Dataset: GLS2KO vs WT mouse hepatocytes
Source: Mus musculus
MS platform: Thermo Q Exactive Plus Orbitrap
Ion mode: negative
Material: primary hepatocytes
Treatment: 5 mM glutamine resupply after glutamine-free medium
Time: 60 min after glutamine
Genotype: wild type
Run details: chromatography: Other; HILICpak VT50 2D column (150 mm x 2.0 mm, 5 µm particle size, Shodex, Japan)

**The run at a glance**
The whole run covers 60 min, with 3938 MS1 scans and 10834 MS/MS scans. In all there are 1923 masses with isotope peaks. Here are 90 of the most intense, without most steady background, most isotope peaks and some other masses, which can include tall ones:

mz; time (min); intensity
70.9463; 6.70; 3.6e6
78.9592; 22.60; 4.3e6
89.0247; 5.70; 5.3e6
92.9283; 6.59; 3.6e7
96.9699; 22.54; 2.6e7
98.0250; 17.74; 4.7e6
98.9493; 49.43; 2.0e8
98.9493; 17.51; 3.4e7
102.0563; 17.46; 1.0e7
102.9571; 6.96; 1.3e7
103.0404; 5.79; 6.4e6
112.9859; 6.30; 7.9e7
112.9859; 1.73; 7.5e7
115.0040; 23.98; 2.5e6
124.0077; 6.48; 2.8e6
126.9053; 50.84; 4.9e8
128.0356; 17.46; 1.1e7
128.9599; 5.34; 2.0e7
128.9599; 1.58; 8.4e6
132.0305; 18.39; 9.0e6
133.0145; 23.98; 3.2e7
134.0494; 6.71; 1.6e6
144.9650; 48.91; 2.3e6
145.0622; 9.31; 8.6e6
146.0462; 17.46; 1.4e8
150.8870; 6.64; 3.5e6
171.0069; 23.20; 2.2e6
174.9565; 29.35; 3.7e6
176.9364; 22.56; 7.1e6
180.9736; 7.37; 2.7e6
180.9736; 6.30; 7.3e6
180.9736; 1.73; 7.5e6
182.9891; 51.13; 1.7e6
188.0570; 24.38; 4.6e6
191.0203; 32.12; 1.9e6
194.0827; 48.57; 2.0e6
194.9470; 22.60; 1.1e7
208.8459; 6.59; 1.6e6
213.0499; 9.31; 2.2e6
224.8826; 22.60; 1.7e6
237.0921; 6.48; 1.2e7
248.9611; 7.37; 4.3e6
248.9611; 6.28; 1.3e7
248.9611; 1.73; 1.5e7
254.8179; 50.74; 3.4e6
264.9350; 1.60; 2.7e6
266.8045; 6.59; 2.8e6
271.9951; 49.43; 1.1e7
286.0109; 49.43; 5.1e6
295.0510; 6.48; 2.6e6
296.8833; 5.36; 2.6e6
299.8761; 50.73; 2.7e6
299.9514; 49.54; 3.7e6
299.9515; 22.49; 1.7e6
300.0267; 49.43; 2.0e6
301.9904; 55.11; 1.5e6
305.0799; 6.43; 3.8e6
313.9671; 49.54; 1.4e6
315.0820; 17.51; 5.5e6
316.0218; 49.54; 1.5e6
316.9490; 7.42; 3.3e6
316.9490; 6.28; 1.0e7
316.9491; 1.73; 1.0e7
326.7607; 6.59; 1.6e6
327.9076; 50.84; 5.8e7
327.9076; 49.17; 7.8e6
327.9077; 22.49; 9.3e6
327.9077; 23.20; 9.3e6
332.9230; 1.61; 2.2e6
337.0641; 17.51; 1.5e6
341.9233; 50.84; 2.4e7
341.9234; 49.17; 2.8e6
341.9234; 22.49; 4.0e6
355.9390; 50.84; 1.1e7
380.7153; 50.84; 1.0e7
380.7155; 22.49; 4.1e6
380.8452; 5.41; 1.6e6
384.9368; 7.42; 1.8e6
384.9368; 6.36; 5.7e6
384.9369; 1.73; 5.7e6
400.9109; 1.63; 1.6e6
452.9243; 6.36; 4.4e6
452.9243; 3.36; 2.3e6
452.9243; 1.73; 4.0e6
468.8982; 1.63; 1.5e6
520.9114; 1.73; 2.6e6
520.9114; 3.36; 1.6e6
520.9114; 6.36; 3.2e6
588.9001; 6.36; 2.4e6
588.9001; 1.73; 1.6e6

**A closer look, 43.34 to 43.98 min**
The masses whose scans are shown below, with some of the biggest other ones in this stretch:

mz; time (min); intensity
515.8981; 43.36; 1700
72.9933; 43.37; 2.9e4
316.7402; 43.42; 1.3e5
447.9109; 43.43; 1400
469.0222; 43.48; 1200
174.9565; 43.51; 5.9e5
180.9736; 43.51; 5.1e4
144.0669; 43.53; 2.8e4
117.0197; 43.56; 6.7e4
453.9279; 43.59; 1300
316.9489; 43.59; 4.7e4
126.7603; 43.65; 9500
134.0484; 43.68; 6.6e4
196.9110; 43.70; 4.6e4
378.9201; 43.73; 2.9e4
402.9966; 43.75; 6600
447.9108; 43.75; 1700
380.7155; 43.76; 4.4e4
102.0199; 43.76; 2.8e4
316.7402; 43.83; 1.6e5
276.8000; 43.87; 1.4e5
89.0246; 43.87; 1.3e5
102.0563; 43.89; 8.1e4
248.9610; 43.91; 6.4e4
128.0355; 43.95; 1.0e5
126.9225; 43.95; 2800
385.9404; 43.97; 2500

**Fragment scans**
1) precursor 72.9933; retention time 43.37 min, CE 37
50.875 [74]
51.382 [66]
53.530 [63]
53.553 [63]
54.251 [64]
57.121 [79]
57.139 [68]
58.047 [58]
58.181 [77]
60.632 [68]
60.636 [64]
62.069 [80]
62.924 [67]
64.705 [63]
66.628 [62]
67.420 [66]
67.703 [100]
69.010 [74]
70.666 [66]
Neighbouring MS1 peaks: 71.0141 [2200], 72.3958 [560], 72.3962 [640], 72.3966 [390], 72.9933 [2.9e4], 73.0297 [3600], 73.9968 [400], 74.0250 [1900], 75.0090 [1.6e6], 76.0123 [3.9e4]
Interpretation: Composition C2HO3-; not identified further. Much of the strong signal is not assigned to this ion.

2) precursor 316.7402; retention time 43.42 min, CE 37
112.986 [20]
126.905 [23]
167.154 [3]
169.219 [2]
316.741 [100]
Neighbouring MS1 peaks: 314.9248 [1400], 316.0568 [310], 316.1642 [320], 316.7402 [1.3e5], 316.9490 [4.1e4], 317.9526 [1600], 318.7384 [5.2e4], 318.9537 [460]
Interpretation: Likely inorganic or metal-containing ion. (p = 0.65)

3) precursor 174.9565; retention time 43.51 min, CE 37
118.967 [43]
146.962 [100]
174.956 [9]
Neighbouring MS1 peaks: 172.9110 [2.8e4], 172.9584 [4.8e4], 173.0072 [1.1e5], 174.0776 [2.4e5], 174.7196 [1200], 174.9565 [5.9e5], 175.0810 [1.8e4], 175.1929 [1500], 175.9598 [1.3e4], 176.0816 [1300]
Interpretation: Probably not a sample metabolite as such: calcium adduct ion, CaC3H3O6-. (p = 0.89)

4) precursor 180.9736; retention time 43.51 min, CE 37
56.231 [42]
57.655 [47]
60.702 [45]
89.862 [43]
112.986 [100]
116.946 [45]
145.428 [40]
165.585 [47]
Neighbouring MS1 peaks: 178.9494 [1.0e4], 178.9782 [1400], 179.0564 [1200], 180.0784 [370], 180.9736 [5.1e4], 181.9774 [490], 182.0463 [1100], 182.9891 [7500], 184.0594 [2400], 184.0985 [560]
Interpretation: Ion formula probably C3HF3NaO4-. Another ion of the same compound would help confirm this. Much of the strong signal is not assigned to this ion.

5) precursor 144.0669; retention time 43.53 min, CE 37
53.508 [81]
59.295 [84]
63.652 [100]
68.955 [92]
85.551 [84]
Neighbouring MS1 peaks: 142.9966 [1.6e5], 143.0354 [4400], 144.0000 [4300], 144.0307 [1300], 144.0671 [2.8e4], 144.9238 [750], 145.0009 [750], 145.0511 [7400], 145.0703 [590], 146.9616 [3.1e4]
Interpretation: Ion formula probably C6H10NO3-. This scan alone may not settle the call. Much of the strong signal is not assigned to this ion.

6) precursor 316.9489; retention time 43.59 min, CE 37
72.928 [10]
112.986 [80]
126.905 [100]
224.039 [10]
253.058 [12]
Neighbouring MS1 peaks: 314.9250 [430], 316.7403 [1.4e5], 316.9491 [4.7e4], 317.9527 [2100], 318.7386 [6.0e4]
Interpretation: Likely inorganic or metal-containing ion. (p = 0.65) The spectrum may be mixed.

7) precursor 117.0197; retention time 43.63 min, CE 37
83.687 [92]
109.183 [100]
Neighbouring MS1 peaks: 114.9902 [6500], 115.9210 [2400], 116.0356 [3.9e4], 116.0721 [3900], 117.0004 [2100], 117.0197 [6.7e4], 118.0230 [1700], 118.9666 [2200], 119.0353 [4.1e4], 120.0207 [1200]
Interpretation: Composition C4H5O4-; not identified further. This scan alone may not settle the call. Much of the strong signal is not assigned to this ion.

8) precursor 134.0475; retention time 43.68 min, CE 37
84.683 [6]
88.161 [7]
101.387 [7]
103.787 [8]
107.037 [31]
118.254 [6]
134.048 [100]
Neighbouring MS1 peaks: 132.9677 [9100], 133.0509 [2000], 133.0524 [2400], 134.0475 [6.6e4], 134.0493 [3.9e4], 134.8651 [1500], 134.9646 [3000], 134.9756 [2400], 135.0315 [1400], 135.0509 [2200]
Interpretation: Composition C5H4N5-; not identified further. This scan alone may not settle the call.

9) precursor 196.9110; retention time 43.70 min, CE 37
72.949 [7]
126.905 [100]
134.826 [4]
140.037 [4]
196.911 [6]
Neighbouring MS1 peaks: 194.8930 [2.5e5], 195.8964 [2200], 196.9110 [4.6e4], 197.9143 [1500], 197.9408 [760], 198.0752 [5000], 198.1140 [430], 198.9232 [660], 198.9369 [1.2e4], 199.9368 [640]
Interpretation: Likely inorganic or metal-containing ion. (p = 0.65)

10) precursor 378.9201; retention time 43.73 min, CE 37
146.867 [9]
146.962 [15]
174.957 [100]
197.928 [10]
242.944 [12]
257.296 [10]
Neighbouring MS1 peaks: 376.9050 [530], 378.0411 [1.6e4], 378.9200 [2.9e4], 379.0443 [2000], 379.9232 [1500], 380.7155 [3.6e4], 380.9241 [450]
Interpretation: Likely inorganic or metal-containing ion. (p = 0.80)

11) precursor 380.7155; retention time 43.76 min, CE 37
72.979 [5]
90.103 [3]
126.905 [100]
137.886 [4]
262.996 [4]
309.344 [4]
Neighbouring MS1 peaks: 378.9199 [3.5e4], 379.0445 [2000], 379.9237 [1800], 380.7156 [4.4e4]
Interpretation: Likely inorganic or metal-containing ion. (p = 0.65)

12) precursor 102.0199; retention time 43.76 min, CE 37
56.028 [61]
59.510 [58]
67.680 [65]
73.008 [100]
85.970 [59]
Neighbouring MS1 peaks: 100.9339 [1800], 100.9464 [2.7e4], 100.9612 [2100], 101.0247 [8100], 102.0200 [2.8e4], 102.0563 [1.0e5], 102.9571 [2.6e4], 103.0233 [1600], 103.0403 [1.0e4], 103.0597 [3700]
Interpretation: Ion formula probably C3H4NO3-. Much of the strong signal is not assigned to this ion. The spectrum may be mixed.

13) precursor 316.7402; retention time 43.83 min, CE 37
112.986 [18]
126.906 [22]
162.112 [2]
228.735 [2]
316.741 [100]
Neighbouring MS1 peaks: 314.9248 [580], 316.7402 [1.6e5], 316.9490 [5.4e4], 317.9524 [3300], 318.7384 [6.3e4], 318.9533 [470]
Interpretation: Likely inorganic or metal-containing ion. (p = 0.65)

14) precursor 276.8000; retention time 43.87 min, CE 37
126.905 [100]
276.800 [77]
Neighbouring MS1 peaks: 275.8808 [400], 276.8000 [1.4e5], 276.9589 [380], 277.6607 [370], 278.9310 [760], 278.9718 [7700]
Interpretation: Likely inorganic or metal-containing ion. (p = 0.65)

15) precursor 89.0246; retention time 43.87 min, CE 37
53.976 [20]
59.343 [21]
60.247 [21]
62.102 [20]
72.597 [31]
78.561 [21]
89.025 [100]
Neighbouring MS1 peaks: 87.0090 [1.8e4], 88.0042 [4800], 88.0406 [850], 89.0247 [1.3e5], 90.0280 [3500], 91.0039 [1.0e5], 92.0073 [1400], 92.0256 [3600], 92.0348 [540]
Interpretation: Composition C3H5O3-; not identified further. This scan alone may not settle the call. Much of the strong signal is not assigned to this ion.

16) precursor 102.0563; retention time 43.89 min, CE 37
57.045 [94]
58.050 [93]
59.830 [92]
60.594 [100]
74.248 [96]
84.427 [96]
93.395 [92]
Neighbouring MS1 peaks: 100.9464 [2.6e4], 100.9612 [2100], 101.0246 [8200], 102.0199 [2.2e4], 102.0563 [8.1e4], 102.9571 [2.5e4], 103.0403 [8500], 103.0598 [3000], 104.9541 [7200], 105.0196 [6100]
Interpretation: Composition C4H8NO2-; not identified further. May be an in-source fragment. Much of the strong signal is not assigned to this ion.

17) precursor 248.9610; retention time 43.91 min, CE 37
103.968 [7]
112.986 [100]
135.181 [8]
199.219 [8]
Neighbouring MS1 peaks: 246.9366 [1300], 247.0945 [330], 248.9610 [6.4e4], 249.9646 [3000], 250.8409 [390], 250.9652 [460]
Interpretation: Likely inorganic or metal-containing ion. (p = 0.65)

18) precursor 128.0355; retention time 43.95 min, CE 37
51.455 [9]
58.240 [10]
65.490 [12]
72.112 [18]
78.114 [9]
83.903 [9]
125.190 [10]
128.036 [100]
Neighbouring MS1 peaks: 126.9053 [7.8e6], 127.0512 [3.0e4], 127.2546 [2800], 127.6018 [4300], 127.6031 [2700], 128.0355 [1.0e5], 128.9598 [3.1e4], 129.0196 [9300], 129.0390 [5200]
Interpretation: Composition C5H6NO3-; not identified further. This scan alone may not settle the call.

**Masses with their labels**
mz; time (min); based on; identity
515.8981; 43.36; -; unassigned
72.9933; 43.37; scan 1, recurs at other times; probably C2HO3- (the spectrum may be mixed) (perhaps background, or a peak's tail)
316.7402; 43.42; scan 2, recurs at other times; probably an inorganic or metal-containing ion (perhaps background, or a peak's tail)
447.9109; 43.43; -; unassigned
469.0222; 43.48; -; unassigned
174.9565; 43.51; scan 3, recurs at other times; probably a calcium adduct ion (perhaps background, or a peak's tail)
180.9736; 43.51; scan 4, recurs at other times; tentatively C3HF3NaO4- (the spectrum may be mixed) (perhaps background, or a peak's tail)
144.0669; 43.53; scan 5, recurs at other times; tentatively C6H10NO3- (the spectrum may be mixed) (perhaps background, or a peak's tail)
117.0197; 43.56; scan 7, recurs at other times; probably C4H5O4- (the spectrum may be mixed) (perhaps background, or a peak's tail)
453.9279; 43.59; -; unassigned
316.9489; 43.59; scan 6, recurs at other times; probably an inorganic or metal-containing ion (perhaps background, or a peak's tail)
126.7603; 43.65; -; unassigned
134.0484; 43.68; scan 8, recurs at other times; probably C5H4N5- (perhaps background, or a peak's tail)
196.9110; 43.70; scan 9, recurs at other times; probably an inorganic or metal-containing ion (perhaps background, or a peak's tail)
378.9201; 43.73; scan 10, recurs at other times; probably an inorganic or metal-containing ion (perhaps background, or a peak's tail)
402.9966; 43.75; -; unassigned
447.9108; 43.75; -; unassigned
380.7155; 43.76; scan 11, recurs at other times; probably an inorganic or metal-containing ion (perhaps background, or a peak's tail)
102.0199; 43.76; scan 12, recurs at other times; tentatively C3H4NO3- (the spectrum may be mixed) (perhaps background, or a peak's tail)
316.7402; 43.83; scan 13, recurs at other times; probably an inorganic or metal-containing ion (perhaps background, or a peak's tail)
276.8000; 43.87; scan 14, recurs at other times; probably an inorganic or metal-containing ion (perhaps background, or a peak's tail)
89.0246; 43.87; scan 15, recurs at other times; probably C3H5O3- (the spectrum may be mixed) (perhaps background, or a peak's tail)
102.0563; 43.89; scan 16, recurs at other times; probably C4H8NO2- (the spectrum may be mixed) (perhaps background, or a peak's tail)
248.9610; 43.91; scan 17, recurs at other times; probably an inorganic or metal-containing ion (perhaps background, or a peak's tail)
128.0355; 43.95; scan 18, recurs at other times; probably C5H6NO3- (perhaps background, or a peak's tail)
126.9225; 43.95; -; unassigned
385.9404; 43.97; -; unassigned